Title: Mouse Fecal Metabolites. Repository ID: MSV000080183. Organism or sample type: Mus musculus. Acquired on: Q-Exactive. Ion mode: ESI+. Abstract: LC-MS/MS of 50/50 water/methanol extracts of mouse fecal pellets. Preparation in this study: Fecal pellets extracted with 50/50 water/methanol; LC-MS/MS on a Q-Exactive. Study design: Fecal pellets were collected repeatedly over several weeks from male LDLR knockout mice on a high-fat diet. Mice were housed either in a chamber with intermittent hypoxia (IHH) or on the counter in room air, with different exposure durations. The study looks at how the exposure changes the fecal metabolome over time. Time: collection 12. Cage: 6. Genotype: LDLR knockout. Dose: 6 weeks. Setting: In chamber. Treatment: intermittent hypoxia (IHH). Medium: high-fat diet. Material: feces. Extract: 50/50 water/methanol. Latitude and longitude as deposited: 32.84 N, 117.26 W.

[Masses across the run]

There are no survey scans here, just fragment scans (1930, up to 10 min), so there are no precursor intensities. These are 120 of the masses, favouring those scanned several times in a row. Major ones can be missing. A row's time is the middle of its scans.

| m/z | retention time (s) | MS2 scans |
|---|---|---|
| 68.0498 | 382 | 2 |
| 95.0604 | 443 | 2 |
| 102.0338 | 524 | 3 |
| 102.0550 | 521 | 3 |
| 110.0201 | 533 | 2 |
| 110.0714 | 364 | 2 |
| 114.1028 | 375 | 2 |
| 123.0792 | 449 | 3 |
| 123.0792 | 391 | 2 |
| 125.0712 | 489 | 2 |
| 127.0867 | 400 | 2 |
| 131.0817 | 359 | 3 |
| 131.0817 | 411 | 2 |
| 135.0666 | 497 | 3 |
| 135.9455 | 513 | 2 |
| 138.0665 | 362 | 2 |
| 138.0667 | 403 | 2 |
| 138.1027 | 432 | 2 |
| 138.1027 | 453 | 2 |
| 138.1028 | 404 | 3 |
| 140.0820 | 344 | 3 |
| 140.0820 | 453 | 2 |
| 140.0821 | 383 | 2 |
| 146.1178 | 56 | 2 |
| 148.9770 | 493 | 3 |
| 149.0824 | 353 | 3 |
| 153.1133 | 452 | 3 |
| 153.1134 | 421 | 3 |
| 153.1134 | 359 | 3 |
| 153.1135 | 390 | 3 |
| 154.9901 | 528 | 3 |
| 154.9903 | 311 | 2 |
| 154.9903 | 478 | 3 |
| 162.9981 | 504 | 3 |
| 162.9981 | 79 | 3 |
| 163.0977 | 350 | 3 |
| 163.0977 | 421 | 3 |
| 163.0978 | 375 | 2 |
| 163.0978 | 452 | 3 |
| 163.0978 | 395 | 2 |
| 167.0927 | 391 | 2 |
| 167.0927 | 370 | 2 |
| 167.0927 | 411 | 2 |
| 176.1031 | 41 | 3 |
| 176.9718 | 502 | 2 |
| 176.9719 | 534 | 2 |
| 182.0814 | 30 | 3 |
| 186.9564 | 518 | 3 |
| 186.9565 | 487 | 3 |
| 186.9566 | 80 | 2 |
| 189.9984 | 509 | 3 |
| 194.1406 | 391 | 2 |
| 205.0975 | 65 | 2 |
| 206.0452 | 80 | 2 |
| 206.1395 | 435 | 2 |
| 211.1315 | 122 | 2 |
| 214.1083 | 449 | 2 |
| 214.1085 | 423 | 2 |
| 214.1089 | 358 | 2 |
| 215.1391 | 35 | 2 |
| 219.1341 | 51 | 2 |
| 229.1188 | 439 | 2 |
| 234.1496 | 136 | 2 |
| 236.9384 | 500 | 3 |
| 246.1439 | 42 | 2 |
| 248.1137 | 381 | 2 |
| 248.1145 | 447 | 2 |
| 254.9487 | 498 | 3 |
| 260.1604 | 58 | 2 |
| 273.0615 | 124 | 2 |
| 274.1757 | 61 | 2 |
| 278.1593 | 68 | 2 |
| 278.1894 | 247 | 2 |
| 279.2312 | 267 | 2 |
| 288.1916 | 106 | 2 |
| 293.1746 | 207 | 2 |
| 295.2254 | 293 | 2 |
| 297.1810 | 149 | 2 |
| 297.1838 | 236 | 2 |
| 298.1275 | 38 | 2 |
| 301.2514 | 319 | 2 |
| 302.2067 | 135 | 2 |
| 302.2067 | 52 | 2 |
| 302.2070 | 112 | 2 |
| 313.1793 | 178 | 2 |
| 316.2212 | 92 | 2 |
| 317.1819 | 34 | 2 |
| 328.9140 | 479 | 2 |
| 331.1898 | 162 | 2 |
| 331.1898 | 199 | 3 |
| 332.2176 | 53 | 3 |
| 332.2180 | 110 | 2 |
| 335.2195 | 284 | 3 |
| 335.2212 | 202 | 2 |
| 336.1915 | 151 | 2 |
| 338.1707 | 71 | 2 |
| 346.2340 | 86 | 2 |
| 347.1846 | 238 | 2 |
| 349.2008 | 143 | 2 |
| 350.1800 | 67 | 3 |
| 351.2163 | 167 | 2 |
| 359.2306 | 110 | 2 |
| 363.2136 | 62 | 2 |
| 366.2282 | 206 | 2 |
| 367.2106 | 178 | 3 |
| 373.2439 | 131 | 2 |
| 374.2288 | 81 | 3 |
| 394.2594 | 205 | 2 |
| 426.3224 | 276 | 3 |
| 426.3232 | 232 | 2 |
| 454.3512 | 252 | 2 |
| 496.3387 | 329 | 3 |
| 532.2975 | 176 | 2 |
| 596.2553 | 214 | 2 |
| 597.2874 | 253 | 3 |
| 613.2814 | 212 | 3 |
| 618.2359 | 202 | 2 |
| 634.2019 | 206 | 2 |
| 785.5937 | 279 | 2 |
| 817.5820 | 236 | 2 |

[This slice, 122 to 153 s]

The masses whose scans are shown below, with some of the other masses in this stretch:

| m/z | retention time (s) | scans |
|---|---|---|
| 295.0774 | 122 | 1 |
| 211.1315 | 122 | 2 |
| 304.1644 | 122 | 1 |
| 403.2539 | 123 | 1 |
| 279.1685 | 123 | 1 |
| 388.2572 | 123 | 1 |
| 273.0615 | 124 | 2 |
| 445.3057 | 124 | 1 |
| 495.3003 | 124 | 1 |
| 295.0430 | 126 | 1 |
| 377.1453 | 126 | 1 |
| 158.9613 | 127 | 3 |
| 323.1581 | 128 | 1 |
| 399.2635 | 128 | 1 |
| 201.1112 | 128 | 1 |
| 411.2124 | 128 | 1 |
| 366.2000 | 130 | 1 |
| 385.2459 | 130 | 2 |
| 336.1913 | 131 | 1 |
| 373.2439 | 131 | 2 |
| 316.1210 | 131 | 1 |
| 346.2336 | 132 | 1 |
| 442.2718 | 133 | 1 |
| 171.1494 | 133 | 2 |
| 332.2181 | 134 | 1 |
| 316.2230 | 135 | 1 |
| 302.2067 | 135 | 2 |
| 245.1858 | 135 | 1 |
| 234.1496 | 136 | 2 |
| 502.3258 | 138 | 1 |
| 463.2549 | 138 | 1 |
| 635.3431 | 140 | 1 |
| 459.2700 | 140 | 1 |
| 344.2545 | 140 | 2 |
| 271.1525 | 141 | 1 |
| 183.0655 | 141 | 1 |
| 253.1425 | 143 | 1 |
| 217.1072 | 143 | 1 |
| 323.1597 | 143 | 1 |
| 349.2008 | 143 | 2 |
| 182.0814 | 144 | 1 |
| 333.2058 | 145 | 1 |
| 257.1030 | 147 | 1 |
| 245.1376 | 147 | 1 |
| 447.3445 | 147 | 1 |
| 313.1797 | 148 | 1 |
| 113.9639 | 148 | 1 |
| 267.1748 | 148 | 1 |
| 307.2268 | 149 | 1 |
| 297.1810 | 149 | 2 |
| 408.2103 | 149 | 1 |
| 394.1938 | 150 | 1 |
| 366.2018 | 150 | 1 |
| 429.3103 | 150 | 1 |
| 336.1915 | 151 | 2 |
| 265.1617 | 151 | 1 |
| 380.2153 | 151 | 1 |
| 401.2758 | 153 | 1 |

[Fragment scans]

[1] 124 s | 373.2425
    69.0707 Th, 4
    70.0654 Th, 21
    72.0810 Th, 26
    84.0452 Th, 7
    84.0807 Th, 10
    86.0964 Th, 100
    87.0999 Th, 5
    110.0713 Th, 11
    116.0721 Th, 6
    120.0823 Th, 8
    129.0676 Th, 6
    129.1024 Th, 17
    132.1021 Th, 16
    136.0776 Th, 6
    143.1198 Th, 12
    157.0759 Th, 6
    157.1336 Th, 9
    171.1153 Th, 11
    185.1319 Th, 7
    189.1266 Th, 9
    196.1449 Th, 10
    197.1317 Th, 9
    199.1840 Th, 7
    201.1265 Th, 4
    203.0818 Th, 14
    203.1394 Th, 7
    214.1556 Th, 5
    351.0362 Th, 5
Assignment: Ion formula probably C17H33N4O5+. The call may need more than this one scan.

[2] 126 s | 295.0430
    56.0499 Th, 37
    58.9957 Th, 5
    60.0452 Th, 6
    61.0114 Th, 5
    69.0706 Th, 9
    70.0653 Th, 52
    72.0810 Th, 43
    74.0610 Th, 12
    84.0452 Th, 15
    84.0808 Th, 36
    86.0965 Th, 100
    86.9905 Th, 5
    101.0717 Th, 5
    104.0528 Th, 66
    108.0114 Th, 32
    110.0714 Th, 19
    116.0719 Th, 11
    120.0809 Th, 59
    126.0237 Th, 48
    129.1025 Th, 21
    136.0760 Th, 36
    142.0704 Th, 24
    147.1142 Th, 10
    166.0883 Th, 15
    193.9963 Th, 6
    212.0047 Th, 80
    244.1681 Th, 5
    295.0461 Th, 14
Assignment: Ion formula probably C12H8N4NaO4+. Another ion of the same compound would help confirm this. Some main peaks are unassigned, so the spectrum may be mixed.

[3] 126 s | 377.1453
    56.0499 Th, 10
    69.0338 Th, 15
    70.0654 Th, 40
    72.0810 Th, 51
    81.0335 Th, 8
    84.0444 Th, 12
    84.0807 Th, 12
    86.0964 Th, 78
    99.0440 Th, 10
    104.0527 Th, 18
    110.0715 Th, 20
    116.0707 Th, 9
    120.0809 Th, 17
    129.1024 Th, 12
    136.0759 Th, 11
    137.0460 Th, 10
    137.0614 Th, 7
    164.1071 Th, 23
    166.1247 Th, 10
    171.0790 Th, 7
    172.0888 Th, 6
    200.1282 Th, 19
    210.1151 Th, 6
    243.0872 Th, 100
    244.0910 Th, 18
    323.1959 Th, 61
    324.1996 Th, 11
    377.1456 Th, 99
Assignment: Fragment formulas: 86.0964 C5H12N+, 72.0810 C4H10N+. Likely Riboflavin, Cc1cc2nc3c(=O)[nH]c(=O)nc-3n(CC(O)C(O)C(O)CO)c2cc1C (C17H20N4O6, [M+H]+). Likely class: Pteridines and derivatives.
Candidates for C17H20N4O6 [M+H]+, with the chance of each:
Riboflavin, Cc1cc2nc3c(=O)[nH]c(=O)nc-3n(CC(O)C(O)C(O)CO)c2cc1C 0.80
Cc1cc2nc3[nH]c(=O)n(CC(O)C(O)C(O)CO)c(=O)c3nc2cc1C 0.04
none of these 0.16

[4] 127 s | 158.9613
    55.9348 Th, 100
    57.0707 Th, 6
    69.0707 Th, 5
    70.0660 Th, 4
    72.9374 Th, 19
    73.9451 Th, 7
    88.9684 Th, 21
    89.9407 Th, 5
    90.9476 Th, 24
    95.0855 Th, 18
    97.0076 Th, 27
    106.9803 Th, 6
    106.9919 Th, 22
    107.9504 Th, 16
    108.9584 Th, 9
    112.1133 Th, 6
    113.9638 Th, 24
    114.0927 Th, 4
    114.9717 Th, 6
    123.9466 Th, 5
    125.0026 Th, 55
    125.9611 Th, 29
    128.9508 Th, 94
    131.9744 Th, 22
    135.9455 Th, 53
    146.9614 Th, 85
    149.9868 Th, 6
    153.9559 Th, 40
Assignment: Reads as salt cluster ion.

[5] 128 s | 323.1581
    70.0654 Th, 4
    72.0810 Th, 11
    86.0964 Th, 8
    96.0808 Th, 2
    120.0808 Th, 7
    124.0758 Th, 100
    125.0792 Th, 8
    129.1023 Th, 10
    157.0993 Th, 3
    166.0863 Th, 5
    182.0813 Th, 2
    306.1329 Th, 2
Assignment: Ion formula probably C16H23N2O5+. A better scan would help confirm this.

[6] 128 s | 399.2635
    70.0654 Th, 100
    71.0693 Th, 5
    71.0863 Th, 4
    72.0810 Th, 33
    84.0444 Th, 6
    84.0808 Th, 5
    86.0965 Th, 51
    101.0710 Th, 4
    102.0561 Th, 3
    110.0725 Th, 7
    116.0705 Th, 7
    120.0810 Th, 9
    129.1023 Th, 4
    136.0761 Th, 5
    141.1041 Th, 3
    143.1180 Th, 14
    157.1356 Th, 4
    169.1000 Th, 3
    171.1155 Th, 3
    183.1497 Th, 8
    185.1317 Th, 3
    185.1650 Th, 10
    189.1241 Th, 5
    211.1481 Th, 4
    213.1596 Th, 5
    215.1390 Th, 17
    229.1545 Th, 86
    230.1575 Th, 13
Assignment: [M+H]+ of C19H34N4O5; a weak lead is CCC(C)C(NC(=O)C1CCCN1C(=O)C(NC(=O)C(C)N)C(C)C)C(=O)O or something close to it. Likely class: Polypeptides.
Candidates for C19H34N4O5 [M+H]+, with the chance of each:
CCC(C)C(NC(=O)C1CCCN1C(=O)C(NC(=O)C(C)N)C(C)C)C(=O)O 0.12
CCC(C)C(NC(=O)C1CCCN1C(=O)C(C)NC(=O)C(N)C(C)C)C(=O)O (in silico) 0.04
none of these 0.84

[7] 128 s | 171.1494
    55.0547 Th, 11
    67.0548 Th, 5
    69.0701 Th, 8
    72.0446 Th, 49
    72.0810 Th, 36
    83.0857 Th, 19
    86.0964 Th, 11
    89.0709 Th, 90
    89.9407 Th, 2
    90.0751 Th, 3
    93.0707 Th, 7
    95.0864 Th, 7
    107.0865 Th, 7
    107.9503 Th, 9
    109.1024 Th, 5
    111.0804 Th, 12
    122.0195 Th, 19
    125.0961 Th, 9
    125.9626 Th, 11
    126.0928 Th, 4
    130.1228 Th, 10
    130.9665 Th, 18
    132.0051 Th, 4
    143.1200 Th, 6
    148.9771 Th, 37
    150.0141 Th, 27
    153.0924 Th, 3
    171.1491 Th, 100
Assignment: Assigned product ions: 89.0709 C3H9N2O+, 83.0857 C6H11+, 72.0810 C4H10N+, 72.0446 C3H6NO+. Tentatively 3-Cyclohexyl-1,1-dimethylurea, CN(C)C(=O)NC1CCCCC1 (C9H18N2O, [M+H]+).
Candidates for C9H18N2O [M+H]+, with the chance of each:
3-Cyclohexyl-1,1-dimethylurea, CN(C)C(=O)NC1CCCCC1 0.60
none of these 0.40

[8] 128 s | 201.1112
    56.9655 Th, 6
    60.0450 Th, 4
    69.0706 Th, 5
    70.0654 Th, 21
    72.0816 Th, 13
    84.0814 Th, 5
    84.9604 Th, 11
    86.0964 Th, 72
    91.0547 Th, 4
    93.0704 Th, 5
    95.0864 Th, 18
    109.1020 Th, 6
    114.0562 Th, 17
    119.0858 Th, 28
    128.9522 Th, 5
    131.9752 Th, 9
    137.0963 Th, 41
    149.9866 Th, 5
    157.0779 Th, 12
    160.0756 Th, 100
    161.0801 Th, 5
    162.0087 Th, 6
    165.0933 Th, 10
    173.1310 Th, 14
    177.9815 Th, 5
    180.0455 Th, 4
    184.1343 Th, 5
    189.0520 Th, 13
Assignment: Precursor loses CH2O2 + H2O to 137.0963. By mass alone: 109.1020 C8H13+, 95.0864 C7H11+, 84.0814 C5H10N+, 72.0816 C4H10N+, 70.0654 C4H8N+. Often a marker: 70.0654 (proline immonium); isomers are possible. Formula: undetermined. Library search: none.

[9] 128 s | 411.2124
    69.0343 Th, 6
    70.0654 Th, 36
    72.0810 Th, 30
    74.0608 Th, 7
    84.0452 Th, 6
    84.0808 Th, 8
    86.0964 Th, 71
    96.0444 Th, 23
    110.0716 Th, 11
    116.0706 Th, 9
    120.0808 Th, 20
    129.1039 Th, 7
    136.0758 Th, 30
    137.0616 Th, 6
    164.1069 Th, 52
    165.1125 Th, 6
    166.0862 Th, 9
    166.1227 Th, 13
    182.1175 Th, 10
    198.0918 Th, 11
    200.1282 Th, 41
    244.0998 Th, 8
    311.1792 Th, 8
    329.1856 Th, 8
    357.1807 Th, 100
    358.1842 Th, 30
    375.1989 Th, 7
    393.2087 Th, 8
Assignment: Precursor loses 3 H2O to 357.1807. C20H31N2O7+; most likely C20H30N2O7 as [M+H]+. No structure assigned. A better scan would help confirm this.

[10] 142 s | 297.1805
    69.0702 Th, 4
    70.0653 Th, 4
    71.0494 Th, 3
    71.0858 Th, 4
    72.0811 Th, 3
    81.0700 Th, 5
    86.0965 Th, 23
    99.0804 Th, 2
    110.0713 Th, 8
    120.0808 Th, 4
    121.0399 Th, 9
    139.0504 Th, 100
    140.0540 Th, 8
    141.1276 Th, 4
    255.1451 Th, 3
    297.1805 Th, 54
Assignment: Ion formula probably C15H25N2O4+. Another ion of the same compound would help confirm this.

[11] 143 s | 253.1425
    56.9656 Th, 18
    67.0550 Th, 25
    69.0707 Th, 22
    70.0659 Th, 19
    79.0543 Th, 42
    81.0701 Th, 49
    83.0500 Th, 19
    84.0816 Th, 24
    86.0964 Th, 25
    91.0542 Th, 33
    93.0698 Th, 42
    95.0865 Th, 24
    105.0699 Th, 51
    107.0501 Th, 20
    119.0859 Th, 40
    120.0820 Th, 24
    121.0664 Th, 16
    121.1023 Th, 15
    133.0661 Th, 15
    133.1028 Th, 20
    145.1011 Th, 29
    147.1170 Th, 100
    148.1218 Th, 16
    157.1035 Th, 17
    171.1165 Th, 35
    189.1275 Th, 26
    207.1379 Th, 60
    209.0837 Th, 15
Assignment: Precursor loses CH2O2 to 207.1379, CH2O2 + H2O to 189.1275. By mass alone: 147.1170 C11H15+, 105.0699 C8H9+, 93.0698 C7H9+, 81.0701 C6H9+, 79.0543 C6H7+. Formula: undetermined. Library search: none.

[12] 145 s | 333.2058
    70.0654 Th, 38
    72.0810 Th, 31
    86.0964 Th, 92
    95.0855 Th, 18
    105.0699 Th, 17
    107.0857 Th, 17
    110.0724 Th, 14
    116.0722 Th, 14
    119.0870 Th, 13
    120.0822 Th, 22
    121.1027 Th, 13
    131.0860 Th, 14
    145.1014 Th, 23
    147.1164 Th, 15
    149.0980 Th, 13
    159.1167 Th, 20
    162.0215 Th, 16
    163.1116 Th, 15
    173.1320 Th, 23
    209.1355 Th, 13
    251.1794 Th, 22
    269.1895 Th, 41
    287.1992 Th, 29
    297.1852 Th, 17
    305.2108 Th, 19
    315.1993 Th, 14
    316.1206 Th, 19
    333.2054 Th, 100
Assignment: Precursor loses CO to 305.2108, 2 H2O to 297.1852, CH2O2 to 287.1992, CH2O2 + H2O to 269.1895. By mass alone: 159.1167 C12H15+, 145.1014 C11H13+, 86.0964 C5H12N+, 72.0810 C4H10N+, 70.0654 C4H8N+. Often a marker: 86.0964 (leucine or isoleucine immonium), 70.0654 (proline immonium); isomers are possible. Formula: undetermined. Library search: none.

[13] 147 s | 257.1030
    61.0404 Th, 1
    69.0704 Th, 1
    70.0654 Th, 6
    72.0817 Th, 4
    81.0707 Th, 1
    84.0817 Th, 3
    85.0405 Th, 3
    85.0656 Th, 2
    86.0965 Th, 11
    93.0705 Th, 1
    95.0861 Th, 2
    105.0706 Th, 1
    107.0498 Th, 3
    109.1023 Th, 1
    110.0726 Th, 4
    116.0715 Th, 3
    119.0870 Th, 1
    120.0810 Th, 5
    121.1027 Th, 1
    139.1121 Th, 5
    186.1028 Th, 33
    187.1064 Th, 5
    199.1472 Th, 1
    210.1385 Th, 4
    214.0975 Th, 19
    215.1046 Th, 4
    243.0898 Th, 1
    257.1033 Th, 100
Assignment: Precursor loses HNCO to 214.0975. Fragments: 214.0975 C12H12N3O+, 186.1028 C11H12N3+, 120.0810 C8H10N+, 70.0654 C4H8N+. Likely Lumiflavin, Cc1cc2nc3c(O)nc(=O)nc-3n(C)c2cc1C (C13H12N4O2, [M+H]+). Likely class: Pteridines and derivatives.
Candidates for C13H12N4O2 [M+H]+, with the chance of each:
Lumiflavin, Cc1cc2nc3c(O)nc(=O)nc-3n(C)c2cc1C 0.78
none of these 0.22

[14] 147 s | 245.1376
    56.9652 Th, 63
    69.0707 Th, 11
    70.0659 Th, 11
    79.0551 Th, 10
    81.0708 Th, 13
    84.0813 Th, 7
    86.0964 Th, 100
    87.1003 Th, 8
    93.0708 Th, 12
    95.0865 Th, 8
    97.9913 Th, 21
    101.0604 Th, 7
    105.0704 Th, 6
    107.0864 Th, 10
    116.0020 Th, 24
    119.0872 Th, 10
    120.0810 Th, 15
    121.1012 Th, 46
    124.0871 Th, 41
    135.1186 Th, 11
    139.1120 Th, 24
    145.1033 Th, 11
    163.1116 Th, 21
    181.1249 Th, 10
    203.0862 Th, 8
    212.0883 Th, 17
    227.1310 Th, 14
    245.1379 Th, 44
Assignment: By mass alone: 121.1012 C9H13+, 120.0810 C8H10N+, 93.0708 C7H9+, 86.0964 C5H12N+, 81.0708 C6H9+. Often a marker: 120.0810 (phenylalanine immonium), 86.0964 (leucine or isoleucine immonium); isomers are possible. Formula: undetermined. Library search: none.

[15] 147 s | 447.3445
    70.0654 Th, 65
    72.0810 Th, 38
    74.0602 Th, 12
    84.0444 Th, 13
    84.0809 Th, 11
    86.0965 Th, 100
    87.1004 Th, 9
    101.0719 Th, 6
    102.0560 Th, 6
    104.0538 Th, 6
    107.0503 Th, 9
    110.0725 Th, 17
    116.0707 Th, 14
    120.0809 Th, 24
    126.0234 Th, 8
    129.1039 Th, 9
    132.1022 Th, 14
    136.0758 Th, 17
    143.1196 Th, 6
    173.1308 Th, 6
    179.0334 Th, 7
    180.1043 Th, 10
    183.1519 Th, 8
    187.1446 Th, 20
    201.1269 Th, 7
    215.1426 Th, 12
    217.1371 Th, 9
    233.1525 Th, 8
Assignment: By mass alone: 120.0809 C8H10N+, 116.0707 C5H10NO2+, 86.0965 C5H12N+, 72.0810 C4H10N+, 70.0654 C4H8N+. Often a marker: 120.0809 (phenylalanine immonium), 86.0965 (leucine or isoleucine immonium), 70.0654 (proline immonium); isomers are possible. Formula: undetermined. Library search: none.

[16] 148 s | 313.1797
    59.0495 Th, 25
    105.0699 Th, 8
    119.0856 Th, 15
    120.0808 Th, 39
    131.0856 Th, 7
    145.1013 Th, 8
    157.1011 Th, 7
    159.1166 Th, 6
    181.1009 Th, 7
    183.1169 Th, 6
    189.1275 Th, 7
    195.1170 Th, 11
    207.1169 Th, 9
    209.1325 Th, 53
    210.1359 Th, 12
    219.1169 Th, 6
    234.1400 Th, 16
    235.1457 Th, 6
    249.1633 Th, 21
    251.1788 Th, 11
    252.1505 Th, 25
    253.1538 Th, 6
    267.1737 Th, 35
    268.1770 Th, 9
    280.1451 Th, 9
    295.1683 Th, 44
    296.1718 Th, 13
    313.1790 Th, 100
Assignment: Precursor loses H2O to 295.1683, CH2O2 to 267.1737, CH2O2 + H2O to 249.1633. By mass alone: 145.1013 C11H13+, 120.0808 C8H10N+, 119.0856 C9H11+, 105.0699 C8H9+, 59.0495 C3H7O+. Often a marker: 120.0808 (phenylalanine immonium); isomers are possible. Formula: undetermined. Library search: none.

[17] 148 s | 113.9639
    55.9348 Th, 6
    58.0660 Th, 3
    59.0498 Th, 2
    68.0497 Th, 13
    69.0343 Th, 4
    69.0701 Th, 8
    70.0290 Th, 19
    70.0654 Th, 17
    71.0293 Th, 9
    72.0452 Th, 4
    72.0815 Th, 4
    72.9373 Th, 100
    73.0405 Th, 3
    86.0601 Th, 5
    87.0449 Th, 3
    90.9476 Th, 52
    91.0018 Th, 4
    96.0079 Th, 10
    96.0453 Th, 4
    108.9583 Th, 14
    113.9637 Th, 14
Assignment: Reads as iron adduct ion (FeC2H4NO+).

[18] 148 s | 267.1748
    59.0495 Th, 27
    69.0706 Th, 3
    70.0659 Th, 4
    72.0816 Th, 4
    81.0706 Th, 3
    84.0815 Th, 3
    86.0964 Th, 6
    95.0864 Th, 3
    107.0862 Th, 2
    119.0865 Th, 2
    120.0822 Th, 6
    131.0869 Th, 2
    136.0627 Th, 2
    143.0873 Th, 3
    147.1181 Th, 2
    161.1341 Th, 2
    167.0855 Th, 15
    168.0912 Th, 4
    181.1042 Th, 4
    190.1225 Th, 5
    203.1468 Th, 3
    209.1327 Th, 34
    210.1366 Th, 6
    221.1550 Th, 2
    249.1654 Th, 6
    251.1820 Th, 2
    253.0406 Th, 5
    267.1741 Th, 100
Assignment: Precursor loses H2O to 249.1654. By mass alone: 95.0864 C7H11+, 86.0964 C5H12N+, 81.0706 C6H9+, 72.0816 C4H10N+, 59.0495 C3H7O+. Often a marker: 86.0964 (leucine or isoleucine immonium); isomers are possible. Formula: undetermined. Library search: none.

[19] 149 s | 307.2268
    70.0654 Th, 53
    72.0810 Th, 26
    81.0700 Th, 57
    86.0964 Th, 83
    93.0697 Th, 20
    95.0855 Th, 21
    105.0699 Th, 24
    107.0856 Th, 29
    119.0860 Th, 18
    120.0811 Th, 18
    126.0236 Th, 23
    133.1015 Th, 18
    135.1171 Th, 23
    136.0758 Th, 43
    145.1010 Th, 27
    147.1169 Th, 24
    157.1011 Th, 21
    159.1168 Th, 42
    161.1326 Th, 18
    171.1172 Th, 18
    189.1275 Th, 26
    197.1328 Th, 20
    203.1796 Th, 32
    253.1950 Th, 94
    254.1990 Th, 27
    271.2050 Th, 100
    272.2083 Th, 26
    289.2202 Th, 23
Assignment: Precursor loses 2 H2O to 271.2050, 3 H2O to 253.1950. By mass alone: 159.1168 C12H15+, 107.0856 C8H11+, 86.0964 C5H12N+, 81.0700 C6H9+, 70.0654 C4H8N+. Often a marker: 86.0964 (leucine or isoleucine immonium), 70.0654 (proline immonium); isomers are possible. Formula: undetermined. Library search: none.

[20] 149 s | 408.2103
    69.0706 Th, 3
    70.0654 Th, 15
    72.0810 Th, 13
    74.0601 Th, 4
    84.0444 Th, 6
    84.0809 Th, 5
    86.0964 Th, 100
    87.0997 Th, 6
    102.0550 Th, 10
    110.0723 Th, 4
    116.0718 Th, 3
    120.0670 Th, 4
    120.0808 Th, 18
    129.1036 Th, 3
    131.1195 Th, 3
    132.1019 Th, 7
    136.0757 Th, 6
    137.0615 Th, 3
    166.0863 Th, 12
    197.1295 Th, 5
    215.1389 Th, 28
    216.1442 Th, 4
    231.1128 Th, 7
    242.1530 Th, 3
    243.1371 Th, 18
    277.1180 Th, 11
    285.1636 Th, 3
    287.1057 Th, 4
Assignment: [M+H]+ of C20H29N3O6; a weak lead is Ile-Glu-Phe, CCC(C)C(N)C(=O)NC(CCC(=O)O)C(=O)NC(Cc1ccccc1)C(=O)O or something close to it.
Candidates for C20H29N3O6 [M+H]+, with the chance of each:
Ile-Glu-Phe, CCC(C)C(N)C(=O)NC(CCC(=O)O)C(=O)NC(Cc1ccccc1)C(=O)O 0.34
Leu-Glu-Phe, CC(C)CC(N)C(=O)NC(CCC(=O)O)C(=O)NC(Cc1ccccc1)C(=O)O 0.09
Glu-Ile-Phe, CCC(C)C(NC(=O)C(N)CCC(=O)O)C(=O)NC(Cc1ccccc1)C(=O)O 0.04
none of these 0.53

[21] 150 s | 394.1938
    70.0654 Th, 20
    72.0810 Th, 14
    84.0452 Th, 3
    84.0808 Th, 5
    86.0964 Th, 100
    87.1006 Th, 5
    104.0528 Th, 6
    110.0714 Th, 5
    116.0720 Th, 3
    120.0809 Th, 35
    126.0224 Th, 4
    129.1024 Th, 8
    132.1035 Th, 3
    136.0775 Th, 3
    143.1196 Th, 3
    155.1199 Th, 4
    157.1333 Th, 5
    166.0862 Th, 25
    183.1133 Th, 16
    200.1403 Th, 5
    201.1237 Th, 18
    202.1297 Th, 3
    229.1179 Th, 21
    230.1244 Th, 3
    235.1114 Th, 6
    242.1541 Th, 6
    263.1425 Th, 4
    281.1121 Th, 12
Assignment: C19H28N3O6+; most likely C19H27N3O6 as [M+H]+. No structure assigned.

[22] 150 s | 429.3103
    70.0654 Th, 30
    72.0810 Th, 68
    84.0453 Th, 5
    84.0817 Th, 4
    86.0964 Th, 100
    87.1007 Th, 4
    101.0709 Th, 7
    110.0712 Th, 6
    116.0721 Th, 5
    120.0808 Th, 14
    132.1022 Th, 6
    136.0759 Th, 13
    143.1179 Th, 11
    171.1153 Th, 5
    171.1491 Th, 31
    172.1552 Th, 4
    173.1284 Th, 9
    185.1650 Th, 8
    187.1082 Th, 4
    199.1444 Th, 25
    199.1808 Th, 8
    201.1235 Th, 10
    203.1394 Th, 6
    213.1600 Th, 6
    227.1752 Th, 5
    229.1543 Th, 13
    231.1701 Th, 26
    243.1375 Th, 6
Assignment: Ion formula probably C21H41N4O5+. A better scan would help confirm this.

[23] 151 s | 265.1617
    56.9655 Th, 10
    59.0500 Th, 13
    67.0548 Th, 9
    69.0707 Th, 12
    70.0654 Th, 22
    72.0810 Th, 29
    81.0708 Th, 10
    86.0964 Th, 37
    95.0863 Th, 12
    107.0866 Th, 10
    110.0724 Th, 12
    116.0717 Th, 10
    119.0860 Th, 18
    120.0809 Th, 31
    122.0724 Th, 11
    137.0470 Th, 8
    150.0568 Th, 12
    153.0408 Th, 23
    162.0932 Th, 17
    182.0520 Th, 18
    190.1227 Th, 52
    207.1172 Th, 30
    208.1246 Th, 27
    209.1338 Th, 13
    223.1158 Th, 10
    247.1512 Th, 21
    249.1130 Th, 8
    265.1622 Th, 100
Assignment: Precursor loses H2O to 247.1512, C3H6 to 223.1158. By mass alone: 119.0860 C9H11+, 95.0863 C7H11+, 86.0964 C5H12N+, 69.0707 C5H9+, 59.0500 C3H7O+. Often a marker: 86.0964 (leucine or isoleucine immonium); isomers are possible. Formula: undetermined. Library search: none.

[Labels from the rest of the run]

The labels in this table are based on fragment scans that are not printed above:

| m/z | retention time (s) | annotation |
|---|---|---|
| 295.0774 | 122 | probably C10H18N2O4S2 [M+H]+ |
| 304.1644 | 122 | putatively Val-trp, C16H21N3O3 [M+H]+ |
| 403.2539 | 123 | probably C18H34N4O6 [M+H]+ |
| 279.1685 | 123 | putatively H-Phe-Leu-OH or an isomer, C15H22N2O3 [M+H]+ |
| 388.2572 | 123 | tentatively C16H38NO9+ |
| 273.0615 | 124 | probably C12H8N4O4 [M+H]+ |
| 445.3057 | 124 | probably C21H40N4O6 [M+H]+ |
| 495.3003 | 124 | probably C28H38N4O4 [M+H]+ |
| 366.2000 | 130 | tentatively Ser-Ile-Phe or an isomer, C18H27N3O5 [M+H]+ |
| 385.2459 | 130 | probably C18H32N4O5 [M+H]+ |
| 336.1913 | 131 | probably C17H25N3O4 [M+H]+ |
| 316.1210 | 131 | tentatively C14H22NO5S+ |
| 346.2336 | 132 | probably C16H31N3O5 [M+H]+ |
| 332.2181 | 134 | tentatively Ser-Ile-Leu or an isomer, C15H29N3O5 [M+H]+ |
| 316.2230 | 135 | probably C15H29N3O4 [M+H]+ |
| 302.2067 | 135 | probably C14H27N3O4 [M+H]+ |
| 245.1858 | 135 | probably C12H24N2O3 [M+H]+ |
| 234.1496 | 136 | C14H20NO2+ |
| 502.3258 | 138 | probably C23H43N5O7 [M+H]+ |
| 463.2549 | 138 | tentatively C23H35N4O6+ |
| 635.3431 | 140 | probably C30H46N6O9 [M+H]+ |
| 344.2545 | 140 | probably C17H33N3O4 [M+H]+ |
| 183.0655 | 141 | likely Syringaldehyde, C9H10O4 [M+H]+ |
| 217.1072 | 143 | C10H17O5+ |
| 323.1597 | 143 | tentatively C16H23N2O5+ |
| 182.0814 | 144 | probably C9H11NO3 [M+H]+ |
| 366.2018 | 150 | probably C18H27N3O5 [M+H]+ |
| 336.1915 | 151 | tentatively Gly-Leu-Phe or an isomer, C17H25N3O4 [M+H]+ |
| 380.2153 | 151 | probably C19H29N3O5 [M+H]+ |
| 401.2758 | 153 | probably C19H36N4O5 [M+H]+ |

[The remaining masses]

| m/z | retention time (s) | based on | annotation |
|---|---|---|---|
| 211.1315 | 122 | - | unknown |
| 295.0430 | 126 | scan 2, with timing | probably [M+Na]+ of the molecule that gives 273.0615 (C12H8N4O4) |
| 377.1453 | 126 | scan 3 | likely Riboflavin, C17H20N4O6 [M+H]+ |
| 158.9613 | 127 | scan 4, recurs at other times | probably a salt cluster ion (perhaps background, or a peak's tail) |
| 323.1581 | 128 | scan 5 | tentatively C16H23N2O5+ |
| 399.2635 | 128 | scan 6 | tentatively CCC(C)C(NC(=O)C1CCCN1C(=O)C(NC(=O)C(C)N)C(C)C)C(=O)O or an isomer, C19H34N4O5 [M+H]+ |
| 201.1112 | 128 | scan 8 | unknown |
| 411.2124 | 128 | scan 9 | probably C20H30N2O7 [M+H]+ |
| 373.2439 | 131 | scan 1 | tentatively C17H33N4O5+ |
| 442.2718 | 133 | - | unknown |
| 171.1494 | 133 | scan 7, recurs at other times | tentatively 3-Cyclohexyl-1,1-dimethylurea, C9H18N2O [M+H]+ (perhaps background, or a peak's tail) |
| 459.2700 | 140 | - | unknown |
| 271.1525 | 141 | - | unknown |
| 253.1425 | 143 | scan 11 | unknown |
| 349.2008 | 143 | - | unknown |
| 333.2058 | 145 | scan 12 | unknown |
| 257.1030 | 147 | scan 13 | likely Lumiflavin, C13H12N4O2 [M+H]+ |
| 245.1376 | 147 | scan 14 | unknown |
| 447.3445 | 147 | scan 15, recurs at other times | unknown (perhaps background, or a peak's tail) |
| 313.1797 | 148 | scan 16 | unknown |
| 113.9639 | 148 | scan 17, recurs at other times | probably an iron adduct ion (perhaps background, or a peak's tail) |
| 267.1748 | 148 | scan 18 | unknown |
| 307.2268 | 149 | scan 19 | unknown |
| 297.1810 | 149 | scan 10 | tentatively C15H25N2O4+ |
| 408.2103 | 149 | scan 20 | tentatively Ile-Glu-Phe or an isomer, C20H29N3O6 [M+H]+ |
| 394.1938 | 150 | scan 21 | probably C19H27N3O6 [M+H]+ |
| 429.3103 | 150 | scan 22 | tentatively C21H41N4O5+ |
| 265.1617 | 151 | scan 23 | unknown |

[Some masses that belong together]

- At 124 s, 2 masses probably come from one molecule, C12H8N4O4: 273.0615 [M+H]+ and 295.0430 [M+Na]+.